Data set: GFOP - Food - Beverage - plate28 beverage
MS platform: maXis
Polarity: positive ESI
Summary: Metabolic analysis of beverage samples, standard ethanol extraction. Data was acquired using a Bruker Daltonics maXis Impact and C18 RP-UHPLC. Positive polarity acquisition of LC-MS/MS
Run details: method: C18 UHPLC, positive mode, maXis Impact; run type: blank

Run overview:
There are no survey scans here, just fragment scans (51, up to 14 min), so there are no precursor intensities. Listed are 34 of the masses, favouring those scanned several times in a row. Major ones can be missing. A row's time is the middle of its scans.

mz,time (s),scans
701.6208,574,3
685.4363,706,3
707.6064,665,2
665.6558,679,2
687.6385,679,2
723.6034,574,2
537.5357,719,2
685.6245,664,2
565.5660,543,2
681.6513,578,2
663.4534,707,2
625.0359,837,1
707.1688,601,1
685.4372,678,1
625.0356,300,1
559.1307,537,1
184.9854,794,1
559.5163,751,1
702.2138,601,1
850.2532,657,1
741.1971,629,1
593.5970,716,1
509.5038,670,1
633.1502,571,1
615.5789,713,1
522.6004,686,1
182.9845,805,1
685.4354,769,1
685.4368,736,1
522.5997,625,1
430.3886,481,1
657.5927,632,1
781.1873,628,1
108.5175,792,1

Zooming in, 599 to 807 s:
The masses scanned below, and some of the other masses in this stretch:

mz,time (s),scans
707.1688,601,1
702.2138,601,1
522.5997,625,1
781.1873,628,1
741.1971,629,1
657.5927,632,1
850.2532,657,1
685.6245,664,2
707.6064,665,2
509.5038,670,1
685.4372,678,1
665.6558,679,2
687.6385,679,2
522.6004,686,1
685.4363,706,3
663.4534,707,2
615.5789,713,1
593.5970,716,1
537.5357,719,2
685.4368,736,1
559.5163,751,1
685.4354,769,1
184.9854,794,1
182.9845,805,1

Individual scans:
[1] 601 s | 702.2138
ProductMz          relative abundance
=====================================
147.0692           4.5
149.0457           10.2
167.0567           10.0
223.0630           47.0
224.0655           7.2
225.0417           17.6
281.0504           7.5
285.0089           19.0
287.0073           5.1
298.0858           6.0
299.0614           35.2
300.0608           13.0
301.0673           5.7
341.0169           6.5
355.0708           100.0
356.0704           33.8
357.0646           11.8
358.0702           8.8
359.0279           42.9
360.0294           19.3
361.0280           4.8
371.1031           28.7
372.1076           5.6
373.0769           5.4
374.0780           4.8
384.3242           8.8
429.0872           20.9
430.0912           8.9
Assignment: Reads as siloxane background ion. Estimated probability 0.95.

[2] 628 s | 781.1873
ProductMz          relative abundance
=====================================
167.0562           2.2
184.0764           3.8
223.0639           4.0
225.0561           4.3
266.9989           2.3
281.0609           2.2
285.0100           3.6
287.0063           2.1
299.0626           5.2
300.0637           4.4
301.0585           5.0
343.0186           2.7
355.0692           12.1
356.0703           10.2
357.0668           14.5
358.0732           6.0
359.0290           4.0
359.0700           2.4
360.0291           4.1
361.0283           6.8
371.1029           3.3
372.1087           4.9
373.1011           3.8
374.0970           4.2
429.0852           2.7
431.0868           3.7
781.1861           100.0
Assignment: Reads as siloxane background ion. Estimated probability 0.95.

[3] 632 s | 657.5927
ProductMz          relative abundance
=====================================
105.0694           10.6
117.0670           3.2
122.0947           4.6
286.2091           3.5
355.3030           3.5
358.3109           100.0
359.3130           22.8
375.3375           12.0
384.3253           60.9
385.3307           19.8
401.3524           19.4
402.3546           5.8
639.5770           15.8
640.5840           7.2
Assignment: Fragments: 384.3253 C26H42NO+, 358.3109 C24H40NO+. Tentative composition C42H77N2O3+. Estimated probability 0.61.

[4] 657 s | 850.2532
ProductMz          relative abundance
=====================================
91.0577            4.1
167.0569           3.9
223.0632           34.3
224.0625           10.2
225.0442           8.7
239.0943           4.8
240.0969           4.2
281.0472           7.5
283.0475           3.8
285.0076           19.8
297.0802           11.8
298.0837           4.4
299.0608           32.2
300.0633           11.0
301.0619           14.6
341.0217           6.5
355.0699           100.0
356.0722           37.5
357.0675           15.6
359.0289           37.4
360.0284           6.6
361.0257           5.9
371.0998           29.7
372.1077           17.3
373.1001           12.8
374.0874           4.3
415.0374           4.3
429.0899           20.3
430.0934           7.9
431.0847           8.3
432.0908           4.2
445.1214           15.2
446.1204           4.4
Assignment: Reads as siloxane background ion. Estimated probability 0.95.

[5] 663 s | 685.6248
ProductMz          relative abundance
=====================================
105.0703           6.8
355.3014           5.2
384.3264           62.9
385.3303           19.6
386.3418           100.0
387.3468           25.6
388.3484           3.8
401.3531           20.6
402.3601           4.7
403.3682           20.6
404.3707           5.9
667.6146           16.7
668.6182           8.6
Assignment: Precursor loses H2O to 667.6146. Assigned product ions: 403.3682 C26H47N2O+, 401.3531 C26H45N2O+, 386.3418 C26H44NO+, 384.3264 C26H42NO+. Tentative composition C44H81N2O3+. Estimated probability 0.59.
Possible structures for C44H80N2O3 [M+H]+ (probability):
- 0.26 CCCCCCCCCCCCCCCCCC(=O)NCc1cccc(CNC(=O)CCCCCCCCCCC(O)CCCCCC)c1
- 0.74 something else

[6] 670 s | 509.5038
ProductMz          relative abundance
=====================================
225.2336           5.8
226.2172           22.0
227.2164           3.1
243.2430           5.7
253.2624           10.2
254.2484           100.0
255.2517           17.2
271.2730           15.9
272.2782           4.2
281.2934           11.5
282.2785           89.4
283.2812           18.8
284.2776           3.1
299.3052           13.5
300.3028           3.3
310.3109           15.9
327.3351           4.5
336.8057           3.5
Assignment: Assigned product ions: 282.2785 C18H36NO+, 271.2730 C16H35N2O+, 254.2484 C16H32NO+, 226.2172 C14H28NO+. [M+H]+ of C32H64N2O2; a weak lead is N-[2-(tetradecanoylamino)ethyl]hexadecanamide, CCCCCCCCCCCCCCCC(=O)NCCNC(=O)CCCCCCCCCCCCC or something close to it. Estimated probability 0.50. Likely class: Fatty Acyls.

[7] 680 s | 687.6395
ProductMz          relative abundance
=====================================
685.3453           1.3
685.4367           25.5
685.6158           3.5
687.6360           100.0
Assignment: Ion formula C42H84N2NaO3+; adduct and structure open. This ion alone may not settle the call.

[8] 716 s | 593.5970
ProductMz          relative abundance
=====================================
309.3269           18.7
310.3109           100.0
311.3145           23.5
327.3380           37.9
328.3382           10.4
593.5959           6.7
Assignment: Fragment formulas: 327.3380 C20H43N2O+, 310.3109 C20H40NO+, 309.3269 C20H41N2+. Likely CCCCCCCCCCCCCCCCCC(=O)NCCNC(=O)CCCCCCCCCCCCCCCCC or a close isomer (C38H76N2O2, [M+H]+). Estimated probability 0.75. Likely class: Fatty Acyls.

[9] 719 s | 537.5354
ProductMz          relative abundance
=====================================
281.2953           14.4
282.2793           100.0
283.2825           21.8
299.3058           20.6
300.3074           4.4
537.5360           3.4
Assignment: Fragments: 299.3058 C18H39N2O+, 282.2793 C18H36NO+. [M+H]+ of C34H68N2O2; a weak lead is N-[2-(hexadecanoylamino)ethyl]hexadecanamide, CCCCCCCCCCCCCCCC(=O)NCCNC(=O)CCCCCCCCCCCCCCC or something close to it. Estimated probability 0.68. Likely class: Fatty Acyls.

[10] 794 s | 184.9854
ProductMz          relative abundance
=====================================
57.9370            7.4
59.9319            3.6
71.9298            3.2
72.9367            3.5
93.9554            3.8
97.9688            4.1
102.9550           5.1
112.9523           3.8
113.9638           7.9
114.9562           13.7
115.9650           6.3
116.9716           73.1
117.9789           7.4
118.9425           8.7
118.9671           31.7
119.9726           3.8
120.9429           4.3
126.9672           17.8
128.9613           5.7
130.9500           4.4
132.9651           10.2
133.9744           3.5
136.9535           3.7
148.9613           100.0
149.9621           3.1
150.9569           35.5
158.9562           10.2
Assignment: Reads as inorganic or metal-containing ion. Estimated probability 0.80.

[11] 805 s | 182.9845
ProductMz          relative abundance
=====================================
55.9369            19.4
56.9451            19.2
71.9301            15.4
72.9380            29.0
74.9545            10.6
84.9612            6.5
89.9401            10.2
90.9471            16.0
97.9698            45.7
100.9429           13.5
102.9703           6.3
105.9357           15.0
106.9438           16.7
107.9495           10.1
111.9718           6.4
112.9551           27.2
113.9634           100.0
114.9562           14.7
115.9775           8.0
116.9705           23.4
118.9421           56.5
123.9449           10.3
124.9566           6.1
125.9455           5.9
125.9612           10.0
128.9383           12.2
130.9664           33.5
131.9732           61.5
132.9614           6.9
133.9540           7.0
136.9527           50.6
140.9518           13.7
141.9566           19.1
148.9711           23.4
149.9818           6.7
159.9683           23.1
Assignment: Reads as inorganic or metal-containing ion. Estimated probability 0.80.

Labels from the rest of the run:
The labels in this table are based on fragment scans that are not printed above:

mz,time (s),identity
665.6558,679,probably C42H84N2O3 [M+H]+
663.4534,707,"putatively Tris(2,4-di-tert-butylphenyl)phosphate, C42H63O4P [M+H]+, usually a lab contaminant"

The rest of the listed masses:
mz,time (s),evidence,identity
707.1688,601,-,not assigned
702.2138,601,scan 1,probably a siloxane background ion
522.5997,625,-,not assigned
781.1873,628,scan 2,probably a siloxane background ion
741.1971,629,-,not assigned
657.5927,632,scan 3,tentatively C42H77N2O3+
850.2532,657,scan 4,probably a siloxane background ion
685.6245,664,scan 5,tentatively C44H81N2O3+
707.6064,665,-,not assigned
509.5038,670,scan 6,"tentatively N-[2-(tetradecanoylamino)ethyl]hexadecanamide or an isomer, C32H64N2O2 [M+H]+, usually a lab contaminant"
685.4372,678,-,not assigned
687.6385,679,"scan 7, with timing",probably [M+Na]+ of the molecule that gives 665.6558 (C42H84N2O3)
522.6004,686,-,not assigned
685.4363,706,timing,"probably [M+Na]+ of the molecule that gives 663.4534 (putatively Tris(2,4-di-tert-butylphenyl)phosphate), usually a lab contaminant"
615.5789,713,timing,"probably [M+Na]+ of the molecule that gives 593.5970 (C38H76N2O2), usually a lab contaminant"
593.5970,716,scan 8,"likely CCCCCCCCCCCCCCCCCC(=O)NCCNC(=O)CCCCCCCCCCCCCCCCC or an isomer, C38H76N2O2 [M+H]+, usually a lab contaminant"
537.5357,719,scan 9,"tentatively N-[2-(hexadecanoylamino)ethyl]hexadecanamide or an isomer, C34H68N2O2 [M+H]+, usually a lab contaminant"
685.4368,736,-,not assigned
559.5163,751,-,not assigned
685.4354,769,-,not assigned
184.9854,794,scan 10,probably an inorganic or metal-containing ion
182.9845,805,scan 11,probably an inorganic or metal-containing ion

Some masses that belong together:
- At 679 s, 2 masses probably come from one molecule, C42H84N2O3: 665.6558 [M+H]+ and 687.6385 [M+Na]+.
- At 707 s, 2 masses probably come from one molecule, putatively Tris(2,4-di-tert-butylphenyl)phosphate (C42H63O4P), usually a lab contaminant: 663.4534 [M+H]+ and 685.4363 [M+Na]+.
- At 716 s, 2 masses probably come from one molecule, likely CCCCCCCCCCCCCCCCCC(=O)NCCNC(=O)CCCCCCCCCCCCCCCCC or an isomer (C38H76N2O2), usually a lab contaminant: 593.5970 [M+H]+ and 615.5789 [M+Na]+.